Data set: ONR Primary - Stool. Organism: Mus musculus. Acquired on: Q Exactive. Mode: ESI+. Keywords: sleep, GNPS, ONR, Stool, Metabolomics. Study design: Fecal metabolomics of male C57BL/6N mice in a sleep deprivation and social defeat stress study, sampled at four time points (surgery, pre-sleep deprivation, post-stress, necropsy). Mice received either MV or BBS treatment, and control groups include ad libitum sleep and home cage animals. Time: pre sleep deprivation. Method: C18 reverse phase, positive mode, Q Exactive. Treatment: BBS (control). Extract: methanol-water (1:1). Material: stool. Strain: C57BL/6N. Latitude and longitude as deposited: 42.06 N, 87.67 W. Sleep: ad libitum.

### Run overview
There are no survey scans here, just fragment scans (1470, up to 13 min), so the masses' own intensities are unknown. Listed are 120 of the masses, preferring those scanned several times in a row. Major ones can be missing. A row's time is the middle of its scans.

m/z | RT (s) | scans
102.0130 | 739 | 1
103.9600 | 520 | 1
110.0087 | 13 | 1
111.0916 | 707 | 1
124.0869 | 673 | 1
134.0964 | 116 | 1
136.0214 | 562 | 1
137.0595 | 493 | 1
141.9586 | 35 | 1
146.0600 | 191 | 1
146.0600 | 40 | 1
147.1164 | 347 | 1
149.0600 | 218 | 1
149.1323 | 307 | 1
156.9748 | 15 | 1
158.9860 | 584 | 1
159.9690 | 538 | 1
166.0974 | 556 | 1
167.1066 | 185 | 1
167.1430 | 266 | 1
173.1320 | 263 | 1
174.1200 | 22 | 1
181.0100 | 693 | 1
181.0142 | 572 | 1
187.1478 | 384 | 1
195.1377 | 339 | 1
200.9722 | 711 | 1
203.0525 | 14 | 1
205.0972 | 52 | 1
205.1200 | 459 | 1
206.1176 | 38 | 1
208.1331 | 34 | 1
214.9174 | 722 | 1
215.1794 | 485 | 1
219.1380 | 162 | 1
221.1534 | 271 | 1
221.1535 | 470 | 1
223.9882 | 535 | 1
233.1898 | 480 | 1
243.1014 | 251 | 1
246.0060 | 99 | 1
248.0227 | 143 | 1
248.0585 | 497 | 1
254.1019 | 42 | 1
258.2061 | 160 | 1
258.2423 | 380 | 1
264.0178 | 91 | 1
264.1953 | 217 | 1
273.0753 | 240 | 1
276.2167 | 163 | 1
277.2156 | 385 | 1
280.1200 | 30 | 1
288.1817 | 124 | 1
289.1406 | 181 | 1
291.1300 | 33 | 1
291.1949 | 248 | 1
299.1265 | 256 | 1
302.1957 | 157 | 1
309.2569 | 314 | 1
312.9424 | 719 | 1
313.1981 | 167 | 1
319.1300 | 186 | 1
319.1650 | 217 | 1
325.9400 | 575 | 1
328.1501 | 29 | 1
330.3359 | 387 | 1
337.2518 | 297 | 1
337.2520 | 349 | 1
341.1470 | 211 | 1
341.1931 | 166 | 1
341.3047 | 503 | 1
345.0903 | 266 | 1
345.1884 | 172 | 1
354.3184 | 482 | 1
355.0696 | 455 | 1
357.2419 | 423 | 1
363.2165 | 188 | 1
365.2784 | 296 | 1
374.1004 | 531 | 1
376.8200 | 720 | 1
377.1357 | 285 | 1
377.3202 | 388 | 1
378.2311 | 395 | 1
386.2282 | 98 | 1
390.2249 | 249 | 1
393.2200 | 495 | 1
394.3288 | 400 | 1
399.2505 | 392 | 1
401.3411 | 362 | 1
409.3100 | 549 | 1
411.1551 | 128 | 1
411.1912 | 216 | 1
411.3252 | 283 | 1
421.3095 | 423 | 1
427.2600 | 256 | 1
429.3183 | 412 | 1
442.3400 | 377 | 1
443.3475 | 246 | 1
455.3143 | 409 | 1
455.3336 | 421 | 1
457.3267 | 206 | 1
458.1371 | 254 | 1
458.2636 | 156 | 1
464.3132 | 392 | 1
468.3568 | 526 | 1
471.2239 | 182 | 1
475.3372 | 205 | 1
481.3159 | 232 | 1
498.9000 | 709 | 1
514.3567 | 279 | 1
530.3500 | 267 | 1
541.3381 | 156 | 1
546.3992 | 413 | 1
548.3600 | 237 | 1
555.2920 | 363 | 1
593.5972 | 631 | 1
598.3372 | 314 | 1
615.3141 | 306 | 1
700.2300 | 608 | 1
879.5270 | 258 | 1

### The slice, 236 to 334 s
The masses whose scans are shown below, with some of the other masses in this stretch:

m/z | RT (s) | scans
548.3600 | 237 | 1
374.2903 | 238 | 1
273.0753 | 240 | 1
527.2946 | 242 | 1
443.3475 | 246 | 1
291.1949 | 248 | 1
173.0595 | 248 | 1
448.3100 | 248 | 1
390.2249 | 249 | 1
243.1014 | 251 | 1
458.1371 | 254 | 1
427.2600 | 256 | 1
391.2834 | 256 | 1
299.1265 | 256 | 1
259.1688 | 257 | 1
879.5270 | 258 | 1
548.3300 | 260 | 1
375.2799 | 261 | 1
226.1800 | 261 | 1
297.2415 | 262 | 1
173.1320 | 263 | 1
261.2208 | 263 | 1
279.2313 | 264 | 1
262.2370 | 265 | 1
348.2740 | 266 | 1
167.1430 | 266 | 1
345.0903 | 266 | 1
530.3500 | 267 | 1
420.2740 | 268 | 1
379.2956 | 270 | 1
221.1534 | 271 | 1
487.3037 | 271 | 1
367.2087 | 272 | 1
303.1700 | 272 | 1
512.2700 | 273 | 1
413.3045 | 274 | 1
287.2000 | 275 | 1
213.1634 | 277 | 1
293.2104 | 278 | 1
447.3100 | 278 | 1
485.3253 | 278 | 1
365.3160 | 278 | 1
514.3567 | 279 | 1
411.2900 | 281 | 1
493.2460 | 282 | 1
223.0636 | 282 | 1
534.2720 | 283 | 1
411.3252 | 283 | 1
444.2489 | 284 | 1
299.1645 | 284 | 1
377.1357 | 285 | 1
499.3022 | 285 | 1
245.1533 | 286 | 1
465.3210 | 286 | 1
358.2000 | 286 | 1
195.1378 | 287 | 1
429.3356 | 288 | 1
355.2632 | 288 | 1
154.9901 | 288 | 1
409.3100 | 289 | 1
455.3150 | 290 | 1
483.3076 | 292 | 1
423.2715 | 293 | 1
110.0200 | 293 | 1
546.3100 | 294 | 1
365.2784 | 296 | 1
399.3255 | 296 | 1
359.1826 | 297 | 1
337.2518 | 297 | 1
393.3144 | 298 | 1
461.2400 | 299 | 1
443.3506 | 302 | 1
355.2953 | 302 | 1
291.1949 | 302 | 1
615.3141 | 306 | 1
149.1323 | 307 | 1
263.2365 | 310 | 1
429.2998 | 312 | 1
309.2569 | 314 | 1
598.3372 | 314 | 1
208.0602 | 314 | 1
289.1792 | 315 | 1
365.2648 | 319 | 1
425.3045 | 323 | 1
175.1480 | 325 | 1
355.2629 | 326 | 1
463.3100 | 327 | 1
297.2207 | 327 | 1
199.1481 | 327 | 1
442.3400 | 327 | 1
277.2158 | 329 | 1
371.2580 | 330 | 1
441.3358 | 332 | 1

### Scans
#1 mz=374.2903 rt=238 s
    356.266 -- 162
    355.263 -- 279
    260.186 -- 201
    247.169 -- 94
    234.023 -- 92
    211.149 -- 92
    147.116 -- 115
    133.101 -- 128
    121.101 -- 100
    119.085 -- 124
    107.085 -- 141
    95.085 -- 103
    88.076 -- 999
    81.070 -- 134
C20H40NO5+; most likely C20H39NO5 as [M+H]+. No structure assigned. A better scan would help confirm this. (p = 0.75).
Fragment ions:
- 81.070 C6H9+
- 88.076 C4H10NO+
- 95.085 C7H11+
- 107.085 C8H11+
- 119.085 C9H11+
- 121.101 C9H13+
- 133.101 C10H13+
- 147.116 C11H15+
- 260.186 C13H26NO4+ (loss of C7H14O)

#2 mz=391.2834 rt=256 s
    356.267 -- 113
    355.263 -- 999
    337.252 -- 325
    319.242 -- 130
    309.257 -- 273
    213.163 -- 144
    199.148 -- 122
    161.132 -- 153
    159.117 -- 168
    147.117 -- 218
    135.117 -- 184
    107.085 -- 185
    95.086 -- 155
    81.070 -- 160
12-Ketolithocholic acid, C24H38O4, [M+H]+, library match (level 2). SMILES CC(CCC(=O)O)C1CCC2C3CCC4CC(O)CCC4(C)C3CC(=O)C12C.
Fragment ions:
- 81.070 C6H9+
- 95.086 C7H11+
- 107.085 C8H11+
- 135.117 C10H15+
- 147.117 C11H15+
- 159.117 C12H15+
- 161.132 C12H17+
- 199.148 C15H19+ (loss of C9H20O4)
- 213.163 C16H21+ (loss of C8H18O4)
- 309.257 C23H33+
- 319.242 C24H31+
- 337.252 C24H33O+ (loss of 3 H2O)
- 355.263 C24H35O2+ (loss of 2 H2O)

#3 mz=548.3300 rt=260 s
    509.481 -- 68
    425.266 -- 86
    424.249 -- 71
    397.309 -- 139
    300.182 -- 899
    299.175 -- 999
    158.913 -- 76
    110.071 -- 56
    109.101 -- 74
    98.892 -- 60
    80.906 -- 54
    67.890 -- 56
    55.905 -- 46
Ion formula probably C32H43N4O4+. The selected precursor is its M+1 isotope peak. (p = 0.51)

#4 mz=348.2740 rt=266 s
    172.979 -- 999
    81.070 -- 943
The ion is C18H38NO5+. A better scan would help confirm this.

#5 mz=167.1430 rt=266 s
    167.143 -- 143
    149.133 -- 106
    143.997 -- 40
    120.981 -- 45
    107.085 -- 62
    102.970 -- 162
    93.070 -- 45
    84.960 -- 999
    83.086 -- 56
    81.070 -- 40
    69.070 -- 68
The ion is C11H19O+. Some main peaks are unassigned, so the spectrum may be mixed.

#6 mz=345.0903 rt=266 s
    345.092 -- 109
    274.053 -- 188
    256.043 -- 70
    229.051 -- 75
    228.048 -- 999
C17H17N2O4S+; most likely C17H16N2O4S as [M+H]+. No structure assigned. A better scan would help confirm this. (p = 0.75).
Fragment ions:
- 228.048 C13H10NOS+ (loss of C4H7NO3)
- 256.043 C14H10NO2S+ (loss of C3H7NO2)
- 274.053 C14H12NO3S+ (loss of C3H5NO)
- 345.092 C17H17N2O4S+ (precursor)

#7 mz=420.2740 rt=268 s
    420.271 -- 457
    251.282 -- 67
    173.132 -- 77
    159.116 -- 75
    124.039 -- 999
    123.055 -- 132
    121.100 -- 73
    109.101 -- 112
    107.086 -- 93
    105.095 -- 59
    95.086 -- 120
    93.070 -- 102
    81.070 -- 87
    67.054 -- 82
Tentative formulas, best first: C24H38NO5+ 0.85. Assuming C24H38NO5+: peaks explained: 173.132 C13H17+, 159.116 C12H15+, 121.100 C9H13+, 109.101 C8H13+, 107.086 C8H11+, 95.086 C7H11+, 93.070 C7H9+, 81.070 C6H9+, 67.054 C5H7+.

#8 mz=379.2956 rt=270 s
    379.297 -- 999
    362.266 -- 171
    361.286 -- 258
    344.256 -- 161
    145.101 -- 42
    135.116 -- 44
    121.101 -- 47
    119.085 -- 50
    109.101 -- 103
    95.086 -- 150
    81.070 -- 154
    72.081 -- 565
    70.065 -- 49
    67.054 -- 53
C22H39N2O3+; most likely C22H38N2O3 as [M+H]+. No structure assigned. (p = 0.81).
Fragment ions:
- 67.054 C5H7+
- 70.065 C4H8N+
- 72.081 C4H10N+
- 81.070 C6H9+
- 95.086 C7H11+
- 109.101 C8H13+
- 119.085 C9H11+
- 121.101 C9H13+
- 135.116 C10H15+
- 145.101 C11H13+
- 361.286 C22H37N2O2+ (loss of H2O)
- 379.297 C22H39N2O3+ (precursor)

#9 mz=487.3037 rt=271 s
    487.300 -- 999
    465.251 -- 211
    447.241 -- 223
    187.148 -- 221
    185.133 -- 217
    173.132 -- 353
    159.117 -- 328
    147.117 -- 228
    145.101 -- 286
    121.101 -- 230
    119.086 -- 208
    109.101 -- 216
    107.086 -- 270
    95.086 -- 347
Fragments with one fitting formula: 173.132 C13H17+, 159.117 C12H15+, 147.117 C11H15+, 145.101 C11H13+, 121.101 C9H13+, 119.086 C9H11+, 109.101 C8H13+, 107.086 C8H11+, 95.086 C7H11+. Tentative formulas, best first: C29H43O6+ 0.40. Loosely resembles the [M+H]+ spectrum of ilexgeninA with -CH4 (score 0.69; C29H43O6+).

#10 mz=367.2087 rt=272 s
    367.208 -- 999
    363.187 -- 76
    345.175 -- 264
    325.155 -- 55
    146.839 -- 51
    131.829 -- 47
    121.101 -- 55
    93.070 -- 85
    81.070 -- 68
Ion formula probably C18H32NaO6+. A better scan would help confirm this.

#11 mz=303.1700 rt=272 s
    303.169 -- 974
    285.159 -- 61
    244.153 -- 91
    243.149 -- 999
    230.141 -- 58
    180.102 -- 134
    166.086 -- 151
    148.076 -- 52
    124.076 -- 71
[M+H]+ of C17H22N2O3; a weak lead is CCC1=C(C)C(=O)NC1=Cc1[nH]c(C)c(CCC(=O)O)c1C or something close to it. (p = 0.52). Class: Tetrapyrroles and derivatives.
Ranked candidates for C17H22N2O3 [M+H]+:
- CCC1=C(C)C(=O)NC1=Cc1[nH]c(C)c(CCC(=O)O)c1C 0.29
- CCC1=C(CC)C(=Cc2[nH]cc(CCC(=O)O)c2C)NC1=O 0.05
- CCC1=C(C)C(=O)NC1=Cc1cc(C)c(CCCC(=O)O)[nH]1 0.04
- other 0.62
Fragment ions:
- 124.076 C7H10NO+ (loss of C10H13NO2)
- 148.076 C9H10NO+ (loss of C8H13NO2)
- 166.086 C9H12NO2+ (loss of C8H11NO)
- 180.102 C10H14NO2+ (loss of C7H9NO)
- 243.149 C15H19N2O+ (loss of C2H4O2)
- 285.159 C17H21N2O2+ (loss of H2O)
- 303.169 C17H23N2O3+ (precursor)

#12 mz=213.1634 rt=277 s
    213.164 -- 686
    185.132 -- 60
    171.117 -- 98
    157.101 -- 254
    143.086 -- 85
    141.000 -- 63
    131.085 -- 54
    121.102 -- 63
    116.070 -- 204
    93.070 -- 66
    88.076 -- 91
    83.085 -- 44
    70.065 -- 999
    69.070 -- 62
Neutral losses: C4H8 to 157.101. Fragments with one fitting formula: 171.117 C13H15+, 157.101 C12H13+, 143.086 C11H11+, 121.102 C9H13+, 93.070 C7H9+, 69.070 C5H9+.

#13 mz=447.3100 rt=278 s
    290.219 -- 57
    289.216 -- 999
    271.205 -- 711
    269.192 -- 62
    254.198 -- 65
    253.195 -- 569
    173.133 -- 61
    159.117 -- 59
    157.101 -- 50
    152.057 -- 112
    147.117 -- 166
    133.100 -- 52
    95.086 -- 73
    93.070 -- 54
C27H43O5+; most likely C27H42O5 as [M+H]+. No structure assigned. (p = 0.85). Class: Steroids and steroid derivatives.
Fragment ions:
- 93.070 C7H9+
- 95.086 C7H11+
- 133.100 C10H13+
- 147.117 C11H15+
- 157.101 C12H13+
- 159.117 C12H15+
- 173.133 C13H17+
- 253.195 C19H25+ (loss of C8H18O5)
- 271.205 C19H27O+ (loss of C8H16O4)
- 289.216 C19H29O2+ (loss of C8H14O3)

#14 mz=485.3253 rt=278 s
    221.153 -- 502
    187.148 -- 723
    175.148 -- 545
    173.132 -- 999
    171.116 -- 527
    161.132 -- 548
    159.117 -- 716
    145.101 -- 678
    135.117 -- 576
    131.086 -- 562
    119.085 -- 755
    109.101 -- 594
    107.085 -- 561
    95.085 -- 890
C30H45O5+; most likely C30H44O5 as [M+H]+. No structure assigned. (p = 0.85).
Fragment ions:
- 95.085 C7H11+
- 107.085 C8H11+
- 109.101 C8H13+
- 119.085 C9H11+
- 131.086 C10H11+
- 135.117 C10H15+
- 145.101 C11H13+
- 159.117 C12H15+
- 161.132 C12H17+
- 171.116 C13H15+
- 173.132 C13H17+
- 175.148 C13H19+
- 187.148 C14H19+
- 221.153 C14H21O2+

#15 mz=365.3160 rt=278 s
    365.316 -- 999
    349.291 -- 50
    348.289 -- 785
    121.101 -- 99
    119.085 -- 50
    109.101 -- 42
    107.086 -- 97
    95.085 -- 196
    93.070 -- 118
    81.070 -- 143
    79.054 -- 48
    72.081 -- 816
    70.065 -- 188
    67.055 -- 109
Tentatively the lipid FA 18:3;O amide of putrescine (C22H40N2O2, [M+H]+). (p = 0.84).
Fragment ions:
- 67.055 C5H7+
- 70.065 C4H8N+
- 72.081 C4H10N+
- 79.054 C6H7+
- 81.070 C6H9+
- 93.070 C7H9+
- 95.085 C7H11+
- 107.086 C8H11+
- 109.101 C8H13+
- 119.085 C9H11+
- 121.101 C9H13+
- 348.289 C22H38NO2+ (loss of NH3)
- 365.316 C22H41N2O2+ (precursor)

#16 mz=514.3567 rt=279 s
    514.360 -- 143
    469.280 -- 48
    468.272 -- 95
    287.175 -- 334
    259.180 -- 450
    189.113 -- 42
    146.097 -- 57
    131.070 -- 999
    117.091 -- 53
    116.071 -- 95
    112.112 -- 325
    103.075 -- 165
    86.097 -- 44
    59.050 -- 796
Ion formula probably C24H52NO10+. (p = 0.82).
Fragment ions:
- 59.050 C3H7O+
- 103.075 C5H11O2+
- 117.091 C6H13O2+
- 131.070 C6H11O3+
- 189.113 C9H17O4+
- 514.360 C24H52NO10+ (precursor)

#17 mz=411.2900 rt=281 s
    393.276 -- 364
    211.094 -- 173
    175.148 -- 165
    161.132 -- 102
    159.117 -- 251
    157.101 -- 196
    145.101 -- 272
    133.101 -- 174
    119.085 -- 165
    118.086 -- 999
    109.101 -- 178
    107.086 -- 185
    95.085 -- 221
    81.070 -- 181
Fragments with one fitting formula: 161.132 C12H17+, 159.117 C12H15+, 157.101 C12H13+, 145.101 C11H13+, 133.101 C10H13+, 119.085 C9H11+, 118.086 C5H12NO2+, 109.101 C8H13+, 107.086 C8H11+, 95.085 C7H11+, 81.070 C6H9+.

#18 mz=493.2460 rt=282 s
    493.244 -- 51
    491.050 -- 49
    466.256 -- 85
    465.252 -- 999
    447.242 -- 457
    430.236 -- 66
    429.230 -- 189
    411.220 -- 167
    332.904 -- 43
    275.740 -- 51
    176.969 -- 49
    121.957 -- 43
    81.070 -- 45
Neutral losses: CO to 465.252, CH2O2 to 447.242, CH2O2 + H2O to 429.230. Tentative formulas, best first: C26H38ClN2O5+ 0.29.

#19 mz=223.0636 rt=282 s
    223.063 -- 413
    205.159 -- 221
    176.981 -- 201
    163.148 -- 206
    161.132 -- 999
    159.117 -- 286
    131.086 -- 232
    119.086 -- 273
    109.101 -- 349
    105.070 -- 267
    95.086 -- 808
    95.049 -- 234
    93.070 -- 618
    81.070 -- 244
Reads as inorganic or metal-containing ion. A better scan would help confirm this. (p = 0.78)

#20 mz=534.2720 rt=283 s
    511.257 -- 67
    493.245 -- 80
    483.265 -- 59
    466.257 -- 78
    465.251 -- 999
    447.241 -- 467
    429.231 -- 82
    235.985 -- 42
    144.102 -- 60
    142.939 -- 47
Fragments with one fitting formula: 144.102 C7H14NO2+. Tentative formulas, best first: C25H44NO9S+ 0.24.

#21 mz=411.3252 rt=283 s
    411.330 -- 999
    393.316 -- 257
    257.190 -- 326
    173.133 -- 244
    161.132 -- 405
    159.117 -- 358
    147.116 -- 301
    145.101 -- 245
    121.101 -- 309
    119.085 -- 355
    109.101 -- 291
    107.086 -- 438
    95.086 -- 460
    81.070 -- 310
Fragments with one fitting formula: 173.133 C13H17+, 161.132 C12H17+, 159.117 C12H15+, 147.116 C11H15+, 145.101 C11H13+, 121.101 C9H13+, 119.085 C9H11+, 109.101 C8H13+, 107.086 C8H11+, 95.086 C7H11+, 81.070 C6H9+.

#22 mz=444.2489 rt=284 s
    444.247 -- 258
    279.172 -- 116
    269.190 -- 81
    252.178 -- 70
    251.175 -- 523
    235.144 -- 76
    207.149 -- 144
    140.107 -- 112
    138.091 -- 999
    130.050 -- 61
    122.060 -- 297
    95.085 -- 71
Tentative formulas, best first: C24H34N3O5+ 0.70. The first would be C24H33N3O5 as [M+H]+. Assuming C24H34N3O5+: assigned ions: 269.190 C19H25O+, 251.175 C14H23N2O2+, 235.144 C13H19N2O2+, 207.149 C12H19N2O+, 140.107 C8H14NO+, 138.091 C8H12NO+, 130.050 C5H8NO3+, 122.060 C7H8NO+, 95.085 C7H11+.

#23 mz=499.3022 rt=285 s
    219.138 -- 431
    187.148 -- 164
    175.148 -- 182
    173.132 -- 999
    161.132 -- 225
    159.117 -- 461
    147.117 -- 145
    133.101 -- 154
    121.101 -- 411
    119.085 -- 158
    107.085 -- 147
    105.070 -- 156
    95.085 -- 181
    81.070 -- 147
Ion formula probably C28H44NaO6+. This ion alone may not settle the call. (p = 0.61).
Fragment ions:
- 81.070 C6H9+
- 95.085 C7H11+
- 105.070 C8H9+
- 107.085 C8H11+
- 119.085 C9H11+
- 121.101 C9H13+
- 133.101 C10H13+
- 147.117 C11H15+
- 159.117 C12H15+
- 161.132 C12H17+
- 173.132 C13H17+
- 175.148 C13H19+
- 187.148 C14H19+
- 219.138 C14H19O2+

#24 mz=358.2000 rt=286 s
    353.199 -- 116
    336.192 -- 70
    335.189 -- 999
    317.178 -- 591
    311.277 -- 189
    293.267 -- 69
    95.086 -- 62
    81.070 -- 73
Fragments with one fitting formula: 95.086 C7H11+, 81.070 C6H9+.

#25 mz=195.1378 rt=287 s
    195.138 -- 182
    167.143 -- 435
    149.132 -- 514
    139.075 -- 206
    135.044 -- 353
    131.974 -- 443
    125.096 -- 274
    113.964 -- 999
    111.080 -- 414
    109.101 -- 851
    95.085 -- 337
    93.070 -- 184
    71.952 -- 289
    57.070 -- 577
C12H19O2+; most likely C12H18O2 as [M+H]+. No structure assigned. (p = 0.73).
Fragment ions:
- 57.070 C4H9+ (loss of C8H10O2)
- 93.070 C7H9+ (loss of C5H10O2)
- 95.085 C7H11+ (loss of C5H8O2)
- 109.101 C8H13+ (loss of C4H6O2)
- 111.080 C7H11O+ (loss of C5H8O)
- 125.096 C8H13O+ (loss of C4H6O)
- 139.075 C8H11O2+ (loss of C4H8)
- 149.132 C11H17+ (loss of CH2O2)
- 167.143 C11H19O+ (loss of CO)
- 195.138 C12H19O2+ (precursor)

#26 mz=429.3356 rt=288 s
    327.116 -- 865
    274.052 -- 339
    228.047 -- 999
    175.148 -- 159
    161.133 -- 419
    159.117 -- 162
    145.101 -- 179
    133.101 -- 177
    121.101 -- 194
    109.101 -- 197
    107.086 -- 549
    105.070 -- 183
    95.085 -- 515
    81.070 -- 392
The ion is C28H45O3+. (p = 0.98).
Ranked candidates for C28H44O3 [M+H]+:
- CC(C)C1=C2C3CCC4C(C)(CCC5C(C)C(O)CCC54C)C3CCC2(CO)CC1=O 0.10
- other 0.90
Fragment ions:
- 81.070 C6H9+
- 95.085 C7H11+
- 105.070 C8H9+
- 107.086 C8H11+
- 109.101 C8H13+
- 121.101 C9H13+
- 133.101 C10H13+
- 145.101 C11H13+
- 159.117 C12H15+
- 161.133 C12H17+
- 175.148 C13H19+

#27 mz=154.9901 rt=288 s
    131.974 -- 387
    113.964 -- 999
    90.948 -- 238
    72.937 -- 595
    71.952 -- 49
Reads as inorganic or metal-containing ion. (p = 0.80)

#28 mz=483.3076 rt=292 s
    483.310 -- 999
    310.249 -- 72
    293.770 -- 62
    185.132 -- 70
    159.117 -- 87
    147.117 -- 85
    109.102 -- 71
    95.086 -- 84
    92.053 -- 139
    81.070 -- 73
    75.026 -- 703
Ion formula probably C30H43O5+. A better scan would help confirm this.

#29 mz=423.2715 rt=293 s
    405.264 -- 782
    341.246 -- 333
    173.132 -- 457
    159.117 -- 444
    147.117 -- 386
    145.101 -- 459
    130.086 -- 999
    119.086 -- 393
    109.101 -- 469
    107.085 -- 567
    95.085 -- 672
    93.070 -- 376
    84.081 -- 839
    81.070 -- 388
Fragments with one fitting formula: 173.132 C13H17+, 159.117 C12H15+, 147.117 C11H15+, 145.101 C11H13+, 130.086 C6H12NO2+, 119.086 C9H11+, 109.101 C8H13+, 107.085 C8H11+, 95.085 C7H11+, 93.070 C7H9+, 84.081 C5H10N+, 81.070 C6H9+.

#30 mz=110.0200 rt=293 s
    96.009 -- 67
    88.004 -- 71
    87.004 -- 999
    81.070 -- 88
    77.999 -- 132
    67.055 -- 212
Unassigned.

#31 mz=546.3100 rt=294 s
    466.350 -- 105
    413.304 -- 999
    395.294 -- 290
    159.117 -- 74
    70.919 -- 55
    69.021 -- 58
The ion is C27H48NO8S+. A better scan would help confirm this. Some main peaks are unassigned, so the spectrum may be mixed.

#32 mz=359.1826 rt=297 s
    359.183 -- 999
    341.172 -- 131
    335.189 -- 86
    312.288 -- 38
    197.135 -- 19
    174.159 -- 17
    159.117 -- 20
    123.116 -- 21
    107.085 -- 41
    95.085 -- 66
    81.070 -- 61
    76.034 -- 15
C19H28NaO5+; most likely C19H28O5 as [M+Na]+. No structure assigned. (p = 0.82).
Fragment ions:
- 81.070 C6H9+
- 95.085 C7H11+
- 107.085 C8H11+
- 123.116 C9H15+
- 159.117 C12H15+
- 341.172 C19H26NaO4+ (loss of H2O)
- 359.183 C19H28NaO5+ (precursor)

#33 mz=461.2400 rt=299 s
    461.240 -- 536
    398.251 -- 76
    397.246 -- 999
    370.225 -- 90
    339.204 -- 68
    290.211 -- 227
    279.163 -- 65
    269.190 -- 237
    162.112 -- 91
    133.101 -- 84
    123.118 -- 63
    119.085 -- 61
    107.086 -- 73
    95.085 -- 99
Fragments with one fitting formula: 162.112 C7H16NO3+, 133.101 C10H13+, 119.085 C9H11+, 107.086 C8H11+, 95.085 C7H11+.

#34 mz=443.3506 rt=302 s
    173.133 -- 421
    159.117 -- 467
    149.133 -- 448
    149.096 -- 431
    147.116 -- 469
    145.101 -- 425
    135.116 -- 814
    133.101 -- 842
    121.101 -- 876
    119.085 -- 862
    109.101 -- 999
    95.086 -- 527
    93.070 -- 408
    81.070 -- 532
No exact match. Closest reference: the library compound, COC(=O)CCC(C)C1CCC2C3CCC4C=CCCC4(C)C3CC(O)C12C ([M+H]+ 389.3050), shifted by +54.0470 (+C4H6). So [M+H]+ of C29H46O3. The formula is firmer than the structure.
Fragment ions:
- 81.070 C6H9+
- 93.070 C7H9+
- 95.086 C7H11+
- 109.101 C8H13+
- 119.085 C9H11+
- 121.101 C9H13+
- 133.101 C10H13+
- 135.116 C10H15+
- 145.101 C11H13+
- 147.116 C11H15+
- 149.133 C11H17+
- 159.117 C12H15+
- 173.133 C13H17+

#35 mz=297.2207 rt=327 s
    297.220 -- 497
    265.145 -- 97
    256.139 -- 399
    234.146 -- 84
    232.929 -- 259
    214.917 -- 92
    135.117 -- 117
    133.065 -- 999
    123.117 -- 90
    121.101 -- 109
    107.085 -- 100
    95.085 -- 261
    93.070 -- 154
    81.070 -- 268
Ion formula probably C21H29O+. (p = 0.84).
Fragment ions:
- 81.070 C6H9+
- 93.070 C7H9+
- 95.085 C7H11+
- 107.085 C8H11+ (loss of C13H18O)
- 121.101 C9H13+ (loss of C12H16O)
- 123.117 C9H15+ (loss of C12H14O)
- 133.065 C9H9O+ (loss of C12H20)
- 135.117 C10H15+ (loss of C11H14O)
- 297.220 C21H29O+ (precursor)

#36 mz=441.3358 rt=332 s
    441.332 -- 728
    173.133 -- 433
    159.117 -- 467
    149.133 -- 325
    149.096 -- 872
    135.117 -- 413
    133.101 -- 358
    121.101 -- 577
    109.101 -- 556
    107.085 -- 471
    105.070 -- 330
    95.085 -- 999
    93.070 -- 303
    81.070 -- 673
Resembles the [M+H-H2O]+ spectrum of Trametenolic acid (CC(C)=CCCC(C(=O)O)C1CCC2(C)C3=C(CCC12C)C1(C)CCC(O)C(C)(C)C1CC3, m/z 439.3571); the precursor differs by +O -CH2. Ion formula C29H45O3+. Treat the relationship as a lead only.
Fragment ions:
- 81.070 C6H9+
- 93.070 C7H9+
- 95.085 C7H11+
- 105.070 C8H9+
- 107.085 C8H11+
- 109.101 C8H13+
- 121.101 C9H13+
- 133.101 C10H13+
- 135.117 C10H15+
- 149.096 C10H13O+
- 149.133 C11H17+
- 159.117 C12H15+
- 173.133 C13H17+
- 441.332 C29H45O3+ (precursor)

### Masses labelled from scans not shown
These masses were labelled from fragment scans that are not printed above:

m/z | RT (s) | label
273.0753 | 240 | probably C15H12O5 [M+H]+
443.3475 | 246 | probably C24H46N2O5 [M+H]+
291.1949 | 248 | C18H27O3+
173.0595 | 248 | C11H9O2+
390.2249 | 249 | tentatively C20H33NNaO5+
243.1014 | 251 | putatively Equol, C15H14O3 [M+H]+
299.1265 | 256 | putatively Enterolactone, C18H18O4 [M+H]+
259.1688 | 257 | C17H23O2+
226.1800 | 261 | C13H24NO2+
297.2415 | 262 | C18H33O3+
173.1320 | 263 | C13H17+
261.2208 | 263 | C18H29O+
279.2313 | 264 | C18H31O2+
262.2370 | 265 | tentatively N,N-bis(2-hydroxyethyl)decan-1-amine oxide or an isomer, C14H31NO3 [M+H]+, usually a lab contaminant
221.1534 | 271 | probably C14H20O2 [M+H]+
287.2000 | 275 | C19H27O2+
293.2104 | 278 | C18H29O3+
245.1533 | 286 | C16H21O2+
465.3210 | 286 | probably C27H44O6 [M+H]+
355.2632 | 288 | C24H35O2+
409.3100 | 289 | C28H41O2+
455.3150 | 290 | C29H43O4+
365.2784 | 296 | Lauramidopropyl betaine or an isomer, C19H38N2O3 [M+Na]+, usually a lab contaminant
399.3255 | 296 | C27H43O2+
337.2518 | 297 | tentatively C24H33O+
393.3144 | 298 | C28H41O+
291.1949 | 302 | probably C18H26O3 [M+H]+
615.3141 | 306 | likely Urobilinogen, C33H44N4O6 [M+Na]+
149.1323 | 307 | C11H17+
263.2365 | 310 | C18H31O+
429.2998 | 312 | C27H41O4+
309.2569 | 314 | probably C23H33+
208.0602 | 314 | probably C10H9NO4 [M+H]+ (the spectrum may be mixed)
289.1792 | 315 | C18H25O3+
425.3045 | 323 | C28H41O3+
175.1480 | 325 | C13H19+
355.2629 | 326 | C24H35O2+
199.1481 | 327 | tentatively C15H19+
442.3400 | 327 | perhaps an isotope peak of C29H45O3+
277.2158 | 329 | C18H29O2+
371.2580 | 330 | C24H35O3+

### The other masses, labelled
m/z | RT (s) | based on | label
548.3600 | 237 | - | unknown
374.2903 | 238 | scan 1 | probably C20H39NO5 [M+H]+
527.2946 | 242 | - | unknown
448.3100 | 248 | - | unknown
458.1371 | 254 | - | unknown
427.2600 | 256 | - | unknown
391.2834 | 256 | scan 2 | putatively 12-Ketolithocholic acid, C24H38O4 [M+H]+
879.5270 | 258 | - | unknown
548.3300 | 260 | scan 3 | perhaps an isotope peak of C32H43N4O4+
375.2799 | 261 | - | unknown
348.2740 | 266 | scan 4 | probably C18H38NO5+
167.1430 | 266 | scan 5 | probably C11H19O+ (the spectrum may be mixed)
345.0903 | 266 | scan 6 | probably C17H16N2O4S [M+H]+
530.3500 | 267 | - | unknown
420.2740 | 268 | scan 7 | unknown
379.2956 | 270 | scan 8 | probably C22H38N2O3 [M+H]+
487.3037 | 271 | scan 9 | unknown
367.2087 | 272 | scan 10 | tentatively C18H32NaO6+
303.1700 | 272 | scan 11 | tentatively CCC1=C(C)C(=O)NC1=Cc1[nH]c(C)c(CCC(=O)O)c1C or an isomer, C17H22N2O3 [M+H]+
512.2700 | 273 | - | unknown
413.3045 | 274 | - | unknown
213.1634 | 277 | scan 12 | unknown
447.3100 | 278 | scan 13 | probably C27H42O5 [M+H]+
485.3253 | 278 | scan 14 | probably C30H44O5 [M+H]+
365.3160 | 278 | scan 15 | tentatively FA 18:3;O amide of putrescine, C22H40N2O2 [M+H]+
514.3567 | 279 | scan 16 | tentatively C24H52NO10+
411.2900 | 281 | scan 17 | unknown
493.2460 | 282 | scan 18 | unknown
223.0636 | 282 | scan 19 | probably an inorganic or metal-containing ion
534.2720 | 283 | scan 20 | unknown
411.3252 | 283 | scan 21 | unknown
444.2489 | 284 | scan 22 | unknown
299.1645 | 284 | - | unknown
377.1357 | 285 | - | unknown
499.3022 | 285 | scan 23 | tentatively C28H44NaO6+
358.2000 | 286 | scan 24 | unknown
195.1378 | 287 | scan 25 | probably C12H18O2 [M+H]+
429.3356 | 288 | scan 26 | C28H45O3+
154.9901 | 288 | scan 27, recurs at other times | probably an inorganic or metal-containing ion (perhaps background, or a peak's tail)
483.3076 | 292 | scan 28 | tentatively C30H43O5+
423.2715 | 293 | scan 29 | unknown
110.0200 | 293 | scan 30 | unknown
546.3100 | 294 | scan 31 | probably C27H48NO8S+ (the spectrum may be mixed)
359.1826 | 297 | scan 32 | probably C19H28O5 [M+Na]+
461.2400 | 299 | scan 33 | unknown
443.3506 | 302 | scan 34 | probably C29H46O3 [M+H]+
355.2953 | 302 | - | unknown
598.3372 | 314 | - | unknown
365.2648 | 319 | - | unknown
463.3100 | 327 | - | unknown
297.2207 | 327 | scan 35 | tentatively C21H29O+
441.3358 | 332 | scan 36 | C29H45O3+